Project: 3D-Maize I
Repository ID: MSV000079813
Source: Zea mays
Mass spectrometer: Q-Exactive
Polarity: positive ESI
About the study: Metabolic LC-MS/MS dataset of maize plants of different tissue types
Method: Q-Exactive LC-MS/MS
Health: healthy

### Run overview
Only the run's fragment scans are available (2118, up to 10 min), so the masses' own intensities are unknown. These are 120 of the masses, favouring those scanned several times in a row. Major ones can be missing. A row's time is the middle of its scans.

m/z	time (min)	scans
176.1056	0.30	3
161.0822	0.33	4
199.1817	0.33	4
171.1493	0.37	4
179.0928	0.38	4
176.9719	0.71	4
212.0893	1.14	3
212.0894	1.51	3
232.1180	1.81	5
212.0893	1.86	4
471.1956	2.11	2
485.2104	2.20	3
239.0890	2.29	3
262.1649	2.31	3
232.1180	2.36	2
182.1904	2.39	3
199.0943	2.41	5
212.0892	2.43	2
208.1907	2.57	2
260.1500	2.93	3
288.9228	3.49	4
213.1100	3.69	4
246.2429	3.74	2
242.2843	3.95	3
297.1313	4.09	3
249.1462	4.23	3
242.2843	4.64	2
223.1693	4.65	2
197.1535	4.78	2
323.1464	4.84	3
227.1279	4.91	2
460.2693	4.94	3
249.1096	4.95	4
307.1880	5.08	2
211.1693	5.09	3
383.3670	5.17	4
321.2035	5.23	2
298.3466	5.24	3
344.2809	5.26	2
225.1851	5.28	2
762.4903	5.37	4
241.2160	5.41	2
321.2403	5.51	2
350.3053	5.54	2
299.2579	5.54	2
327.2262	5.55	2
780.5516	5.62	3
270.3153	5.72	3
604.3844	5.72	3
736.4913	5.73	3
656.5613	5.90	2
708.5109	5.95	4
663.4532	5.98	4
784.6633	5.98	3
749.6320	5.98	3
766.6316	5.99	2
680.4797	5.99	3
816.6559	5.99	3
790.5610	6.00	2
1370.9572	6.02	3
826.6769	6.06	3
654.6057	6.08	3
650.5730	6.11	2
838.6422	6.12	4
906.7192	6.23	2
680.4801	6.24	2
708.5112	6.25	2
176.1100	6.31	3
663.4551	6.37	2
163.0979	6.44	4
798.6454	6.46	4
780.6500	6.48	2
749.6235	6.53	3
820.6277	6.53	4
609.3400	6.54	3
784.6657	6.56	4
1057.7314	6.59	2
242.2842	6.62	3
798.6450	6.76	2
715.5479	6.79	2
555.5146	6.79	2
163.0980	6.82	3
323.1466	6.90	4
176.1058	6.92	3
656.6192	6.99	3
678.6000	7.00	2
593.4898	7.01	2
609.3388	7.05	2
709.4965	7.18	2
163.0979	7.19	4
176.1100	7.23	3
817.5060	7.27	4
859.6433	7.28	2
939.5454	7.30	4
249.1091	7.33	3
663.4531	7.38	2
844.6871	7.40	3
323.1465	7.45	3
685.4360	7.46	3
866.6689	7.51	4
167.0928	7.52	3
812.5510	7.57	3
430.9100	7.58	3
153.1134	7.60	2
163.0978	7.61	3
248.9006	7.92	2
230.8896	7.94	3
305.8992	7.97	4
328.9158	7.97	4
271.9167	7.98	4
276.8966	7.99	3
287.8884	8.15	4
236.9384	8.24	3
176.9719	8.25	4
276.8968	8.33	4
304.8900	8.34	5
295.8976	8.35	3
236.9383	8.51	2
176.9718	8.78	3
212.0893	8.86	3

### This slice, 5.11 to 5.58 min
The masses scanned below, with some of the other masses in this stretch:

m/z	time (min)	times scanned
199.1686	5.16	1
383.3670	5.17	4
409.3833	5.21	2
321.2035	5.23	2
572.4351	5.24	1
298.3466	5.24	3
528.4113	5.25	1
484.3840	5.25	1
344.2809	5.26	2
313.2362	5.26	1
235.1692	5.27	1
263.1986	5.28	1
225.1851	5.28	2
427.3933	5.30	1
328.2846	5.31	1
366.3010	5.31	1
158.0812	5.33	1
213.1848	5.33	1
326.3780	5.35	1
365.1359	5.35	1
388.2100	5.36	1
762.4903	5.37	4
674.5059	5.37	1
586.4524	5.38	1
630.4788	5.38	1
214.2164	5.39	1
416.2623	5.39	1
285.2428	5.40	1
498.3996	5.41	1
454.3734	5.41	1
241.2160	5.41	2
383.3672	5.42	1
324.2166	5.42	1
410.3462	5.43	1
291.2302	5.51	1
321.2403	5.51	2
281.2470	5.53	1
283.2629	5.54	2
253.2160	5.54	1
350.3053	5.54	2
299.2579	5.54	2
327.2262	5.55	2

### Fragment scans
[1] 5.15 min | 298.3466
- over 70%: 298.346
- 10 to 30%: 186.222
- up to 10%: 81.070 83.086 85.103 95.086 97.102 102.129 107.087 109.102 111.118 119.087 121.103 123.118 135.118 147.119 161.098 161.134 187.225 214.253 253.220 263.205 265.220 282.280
Tentative formulas, best first: C20H44N+, score 0.72. Top candidate: [M+H]+ of C20H43N. Under C20H44N+: peaks explained: 214.253 C14H32N+, 186.222 C12H28N+, 97.102 C7H13+, 85.103 C6H13+, 83.086 C6H11+.

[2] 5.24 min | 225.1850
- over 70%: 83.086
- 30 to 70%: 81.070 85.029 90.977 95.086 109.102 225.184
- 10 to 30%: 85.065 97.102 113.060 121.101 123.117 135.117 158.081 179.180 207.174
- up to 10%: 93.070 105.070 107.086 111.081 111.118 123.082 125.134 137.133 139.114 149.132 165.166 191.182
Composition C14H25O2+; not identified further.
Annotated peaks: 225.184: C14H25O2+ precursor; 207.174: C14H23O+ (loss of H2O); 179.180: C13H23+ (loss of CH2O2); 149.132: C11H17+ (loss of C3H8O2); 137.133: C10H17+ (loss of C4H8O2); 135.117: C10H15+ (loss of C4H10O2); 123.117: C9H15+; 123.082: C8H11O+; 121.101: C9H13+; 113.060: C6H9O2+; 111.118: C8H15+; 111.081: C7H11O+; 109.102: C8H13+; 107.086: C8H11+; 105.070: C8H9+; 97.102: C7H13+; 95.086: C7H11+; 93.070: C7H9+; 85.065: C5H9O+; 85.029: C4H5O2+; 83.086: C6H11+; 81.070: C6H9+

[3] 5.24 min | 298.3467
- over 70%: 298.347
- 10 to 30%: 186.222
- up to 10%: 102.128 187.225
Composition C20H44N+; not identified further.
Annotated peaks: 298.347: C20H44N+ precursor; 186.222: C12H28N+; 102.128: C6H16N+

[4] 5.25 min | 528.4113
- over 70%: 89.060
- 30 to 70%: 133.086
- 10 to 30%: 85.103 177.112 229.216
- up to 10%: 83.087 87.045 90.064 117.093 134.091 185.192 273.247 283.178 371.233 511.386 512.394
C26H58NO9+; most likely C26H54O9 as [M+NH4]+. No structure assigned. Likely class: Organooxygen compounds.
Possible structures for C26H54O9 [M+NH4]+ (probability): CCCCCCCCCCOCCOCCOCCOCCOCCOCCOCCOCCO (0.47); CC(C)CCCCCCCOCCOCCOCCOCCOCCOCCOCCOCCO (0.08); CCCCCC(CCC)COCCOCCOCCOCCOCCOCCOCCOCCO (0.04); something else (0.41)
Annotated peaks: 511.386: C26H55O9+ (loss of NH3); 229.216: C14H29O2+; 177.112: C8H17O4+; 133.086: C6H13O3+; 89.060: C4H9O2+; 85.103: C6H13+

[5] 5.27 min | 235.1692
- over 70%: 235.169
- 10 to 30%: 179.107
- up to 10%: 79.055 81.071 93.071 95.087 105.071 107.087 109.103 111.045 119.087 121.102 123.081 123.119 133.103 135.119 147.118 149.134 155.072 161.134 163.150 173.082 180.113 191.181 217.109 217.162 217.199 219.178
Composition C15H23O2+; not identified further.
Possible structures for C15H22O2 [M+H]+ (probability): C=C1CCCC(C)(C)C1CC=C1CCOC1=O (0.14); something else (0.86)
Annotated peaks: 235.169: C15H23O2+ precursor; 191.181: C14H23+ (loss of CO2); 179.107: C11H15O2+ (loss of C4H8); 149.134: C11H17+ (loss of C4H6O2); 147.118: C11H15+ (loss of C4H8O2); 123.081: C8H11O+; 121.102: C9H13+; 119.087: C9H11+; 111.045: C6H7O2+; 109.103: C8H13+; 95.087: C7H11+; 93.071: C7H9+; 81.071: C6H9+; 79.055: C6H7+

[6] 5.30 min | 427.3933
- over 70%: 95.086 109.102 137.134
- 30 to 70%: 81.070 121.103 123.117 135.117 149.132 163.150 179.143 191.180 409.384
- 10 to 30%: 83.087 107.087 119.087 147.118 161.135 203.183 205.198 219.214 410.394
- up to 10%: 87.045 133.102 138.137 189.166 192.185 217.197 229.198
C30H51O+; most likely C30H50O as [M+H]+. No structure assigned. Likely class: Prenol lipids.
Possible structures for C30H50O [M+H]+ (probability): Friedelin, CC1C(=O)CCC2C1(C)CCC1C2(C)CCC2(C)C3CC(C)(C)CCC3(C)CCC12C (0.48); Germanicol, CC1(C)C=C2C3CCC4C5(C)CCC(O)C(C)(C)C5CCC4(C)C3(C)CCC2(C)CC1 (0.08); CC1C(=O)CCC2C1(C)CCC1(C)C3(C)CCC4(C)CCC(C)(C)CC4C3CCC21C (0.05); CC1CC(C)(C)CC2C1CCC1(C)C3CCC4(C)C(C)C(=O)CCC4C3(C)CCC21C (0.03); something else (0.36)
Annotated peaks: 410.394: C30H50+•; 409.384: C30H49+ (loss of H2O); 191.180: C14H23+; 149.132: C11H17+; 147.118: C11H15+; 135.117: C10H15+; 133.102: C10H13+; 123.117: C9H15+; 121.103: C9H13+; 109.102: C8H13+; 107.087: C8H11+; 95.086: C7H11+; 83.087: C6H11+; 81.070: C6H9+

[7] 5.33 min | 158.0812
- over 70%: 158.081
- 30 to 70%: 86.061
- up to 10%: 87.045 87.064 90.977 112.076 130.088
Composition C7H12NO3+; not identified further.
Annotated peaks: 158.081: C7H12NO3+ precursor; 130.088: C6H12NO2+ (loss of CO); 112.076: C6H10NO+ (loss of CH2O2); 86.061: C4H8NO+ (loss of C3H4O2)

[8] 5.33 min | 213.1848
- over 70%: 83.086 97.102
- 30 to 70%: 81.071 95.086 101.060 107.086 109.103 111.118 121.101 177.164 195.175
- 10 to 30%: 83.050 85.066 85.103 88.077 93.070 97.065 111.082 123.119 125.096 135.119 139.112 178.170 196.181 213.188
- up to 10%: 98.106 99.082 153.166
[M+H]+ of C13H24O2; a weak lead is delta-Tridecalactone, CCCCCCCCC1CCCC(=O)O1 or something close to it. Likely class: Lactones.
Annotated peaks: 213.188: C13H25O2+ precursor; 195.175: C13H23O+ (loss of H2O); 177.164: C13H21+ (loss of 2 H2O); 139.112: C9H15O+ (loss of C4H10O); 125.096: C8H13O+ (loss of C5H12O); 107.086: C8H11+; 101.060: C5H9O2+; 99.082: C6H11O+; 97.102: C7H13+; 97.065: C6H9O+; 95.086: C7H11+; 93.070: C7H9+; 83.086: C6H11+; 83.050: C5H7O+; 81.071: C6H9+

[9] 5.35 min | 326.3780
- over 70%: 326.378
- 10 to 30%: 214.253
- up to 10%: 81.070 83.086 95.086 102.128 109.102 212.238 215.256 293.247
Composition C22H48N+; not identified further. A better scan would help confirm this.

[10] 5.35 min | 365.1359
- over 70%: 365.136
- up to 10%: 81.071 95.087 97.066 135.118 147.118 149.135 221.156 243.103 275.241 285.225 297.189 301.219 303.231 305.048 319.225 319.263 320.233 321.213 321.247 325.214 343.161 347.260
Ion formula probably C20H22NaO5+. A better scan would help confirm this.

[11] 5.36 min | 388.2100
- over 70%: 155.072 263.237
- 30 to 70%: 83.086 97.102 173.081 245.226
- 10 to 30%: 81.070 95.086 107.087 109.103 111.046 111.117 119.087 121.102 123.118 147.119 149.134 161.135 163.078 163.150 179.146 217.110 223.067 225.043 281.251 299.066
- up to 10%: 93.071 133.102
By mass alone: 133.102 C10H13+, 121.102 C9H13+, 119.087 C9H11+, 111.117 C8H15+, 97.102 C7H13+, 95.086 C7H11+, 93.071 C7H9+, 83.086 C6H11+, 81.070 C6H9+.

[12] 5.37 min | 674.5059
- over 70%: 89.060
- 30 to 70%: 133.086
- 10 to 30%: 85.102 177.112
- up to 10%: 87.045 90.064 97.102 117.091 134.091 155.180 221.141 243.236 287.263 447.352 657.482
[M+NH4]+ of C33H68O12; a weak lead is CCCCCCCCCCCOCCOCCOCCOCCOCCOCCOCCOCCOCCOCCOCCO or something close to it. Likely class: Organooxygen compounds.
Annotated peaks: 177.112: C8H17O4+; 133.086: C6H13O3+; 117.091: C6H13O2+; 89.060: C4H9O2+; 87.045: C4H7O2+; 85.102: C6H13+

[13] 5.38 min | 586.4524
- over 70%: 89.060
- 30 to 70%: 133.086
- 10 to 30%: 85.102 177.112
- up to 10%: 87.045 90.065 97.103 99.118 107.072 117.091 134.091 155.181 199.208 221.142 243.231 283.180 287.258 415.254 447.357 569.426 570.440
[M+NH4]+ of C29H60O10; a weak lead is CCCCCCCCCCCOCCOCCOCCOCCOCCOCCOCCOCCOCCO or something close to it. Likely class: Organooxygen compounds.
Annotated peaks: 569.426: C29H61O10+ (loss of NH3); 415.254: C18H39O10+; 287.258: C17H35O3+; 177.112: C8H17O4+; 133.086: C6H13O3+; 117.091: C6H13O2+; 89.060: C4H9O2+; 85.102: C6H13+

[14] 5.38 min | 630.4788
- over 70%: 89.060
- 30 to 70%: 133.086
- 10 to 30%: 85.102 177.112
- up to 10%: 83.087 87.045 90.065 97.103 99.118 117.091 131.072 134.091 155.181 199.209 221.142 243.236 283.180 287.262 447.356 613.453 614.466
[M+NH4]+ of C31H64O11; a weak lead is CCCCCCCCCCCOCCOCCOCCOCCOCCOCCOCCOCCOCCOCCO or something close to it. Likely class: Organooxygen compounds.
Annotated peaks: 613.453: C31H65O11+ (loss of NH3); 133.086: C6H13O3+; 117.091: C6H13O2+; 89.060: C4H9O2+; 87.045: C4H7O2+; 85.102: C6H13+

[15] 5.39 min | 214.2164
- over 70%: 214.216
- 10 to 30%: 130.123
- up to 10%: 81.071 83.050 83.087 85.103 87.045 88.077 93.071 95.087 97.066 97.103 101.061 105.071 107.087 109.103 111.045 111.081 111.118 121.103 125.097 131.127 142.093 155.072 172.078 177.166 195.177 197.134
Ion formula probably C13H28NO+. This spectrum alone may not be enough to confirm it.
Annotated peaks: 214.216: C13H28NO+ precursor; 130.123: C7H16NO+ (loss of C6H12); 111.118: C8H15+; 109.103: C8H13+; 107.087: C8H11+; 97.103: C7H13+; 95.087: C7H11+; 93.071: C7H9+; 85.103: C6H13+; 83.087: C6H11+; 83.050: C5H7O+

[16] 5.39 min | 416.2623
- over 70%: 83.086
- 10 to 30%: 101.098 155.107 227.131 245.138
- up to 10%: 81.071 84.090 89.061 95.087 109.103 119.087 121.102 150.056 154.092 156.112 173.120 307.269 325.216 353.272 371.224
Ion formula probably C21H38NO7+. A better scan would help confirm this.
Annotated peaks: 245.138: C12H21O5+; 227.131: C15H17NO+•; 155.107: C9H15O2+; 150.056: C8H8NO2+; 119.087: C9H11+; 83.086: C6H11+

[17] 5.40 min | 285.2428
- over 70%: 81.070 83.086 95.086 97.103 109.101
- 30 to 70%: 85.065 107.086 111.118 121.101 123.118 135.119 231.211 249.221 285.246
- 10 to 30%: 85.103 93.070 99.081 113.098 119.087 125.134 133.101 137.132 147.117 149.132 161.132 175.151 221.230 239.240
Level 3: related to FA 16:1, with +CH2O (+30.0106 Da). (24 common, 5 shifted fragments) Ion C17H33O3+, neutral C17H32O3. Treat the relationship as a lead only.
Annotated peaks: 285.246: C17H33O3+ precursor; 249.221: C17H29O+ (loss of 2 H2O); 149.132: C11H17+; 137.132: C10H17+; 121.101: C9H13+; 109.101: C8H13+; 107.086: C8H11+; 99.081: C6H11O+; 97.103: C7H13+; 95.086: C7H11+; 93.070: C7H9+; 85.103: C6H13+; 85.065: C5H9O+; 83.086: C6H11+; 81.070: C6H9+

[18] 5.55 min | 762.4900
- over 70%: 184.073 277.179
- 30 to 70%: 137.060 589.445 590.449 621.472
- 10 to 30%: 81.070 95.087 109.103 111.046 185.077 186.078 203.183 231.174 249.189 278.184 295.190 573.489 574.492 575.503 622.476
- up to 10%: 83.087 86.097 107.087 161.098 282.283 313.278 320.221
Neutral losses: C2H8NO4P to 621.472. By mass alone: 86.097 C5H12N+, 81.070 C6H9+.

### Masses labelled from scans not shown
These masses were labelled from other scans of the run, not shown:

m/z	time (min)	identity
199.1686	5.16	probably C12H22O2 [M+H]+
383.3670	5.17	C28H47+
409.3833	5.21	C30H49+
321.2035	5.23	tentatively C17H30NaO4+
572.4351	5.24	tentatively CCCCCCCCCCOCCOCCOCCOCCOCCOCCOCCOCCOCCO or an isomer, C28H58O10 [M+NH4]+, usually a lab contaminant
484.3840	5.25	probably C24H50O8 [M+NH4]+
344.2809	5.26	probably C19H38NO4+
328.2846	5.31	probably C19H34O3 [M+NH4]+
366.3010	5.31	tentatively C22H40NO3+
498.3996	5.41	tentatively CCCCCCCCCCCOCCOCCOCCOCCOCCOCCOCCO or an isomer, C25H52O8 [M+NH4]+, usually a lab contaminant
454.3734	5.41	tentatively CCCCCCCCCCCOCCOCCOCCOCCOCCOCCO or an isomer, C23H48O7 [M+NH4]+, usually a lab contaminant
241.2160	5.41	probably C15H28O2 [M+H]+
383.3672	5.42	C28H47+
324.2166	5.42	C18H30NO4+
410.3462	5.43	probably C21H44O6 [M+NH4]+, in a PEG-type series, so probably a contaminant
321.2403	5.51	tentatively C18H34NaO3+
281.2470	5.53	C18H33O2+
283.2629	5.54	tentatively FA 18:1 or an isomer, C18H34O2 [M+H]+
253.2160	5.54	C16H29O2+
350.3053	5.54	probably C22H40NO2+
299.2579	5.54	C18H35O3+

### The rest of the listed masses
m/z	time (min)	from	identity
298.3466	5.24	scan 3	C20H44N+
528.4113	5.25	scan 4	probably C26H54O9 [M+NH4]+
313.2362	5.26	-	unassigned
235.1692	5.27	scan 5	C15H23O2+
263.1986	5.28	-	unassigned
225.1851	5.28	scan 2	C14H25O2+
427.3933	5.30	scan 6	probably C30H50O [M+H]+
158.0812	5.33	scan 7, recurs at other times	C7H12NO3+ (perhaps background, or a peak's tail)
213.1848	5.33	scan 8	tentatively delta-Tridecalactone or an isomer, C13H24O2 [M+H]+
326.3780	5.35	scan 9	probably C22H48N+
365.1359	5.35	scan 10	tentatively C20H22NaO5+
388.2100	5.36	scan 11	unassigned
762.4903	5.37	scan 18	unassigned
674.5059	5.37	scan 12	tentatively CCCCCCCCCCCOCCOCCOCCOCCOCCOCCOCCOCCOCCOCCOCCO or an isomer, C33H68O12 [M+NH4]+, usually a lab contaminant
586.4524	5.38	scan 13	tentatively CCCCCCCCCCCOCCOCCOCCOCCOCCOCCOCCOCCOCCO or an isomer, C29H60O10 [M+NH4]+, usually a lab contaminant
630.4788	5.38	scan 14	tentatively CCCCCCCCCCCOCCOCCOCCOCCOCCOCCOCCOCCOCCOCCO or an isomer, C31H64O11 [M+NH4]+, usually a lab contaminant
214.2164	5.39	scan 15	tentatively C13H28NO+
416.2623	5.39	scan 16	tentatively C21H38NO7+
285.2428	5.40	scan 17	C17H33O3+
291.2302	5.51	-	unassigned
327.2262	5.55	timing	probably [M+2Na-H]+ of the molecule that gives 283.2629 (tentatively FA 18:1 or an isomer)

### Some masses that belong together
- At 5.54 min, 2 masses probably come from one molecule, tentatively FA 18:1 or an isomer (C18H34O2): 283.2629 [M+H]+ and 327.2262 [M+2Na-H]+.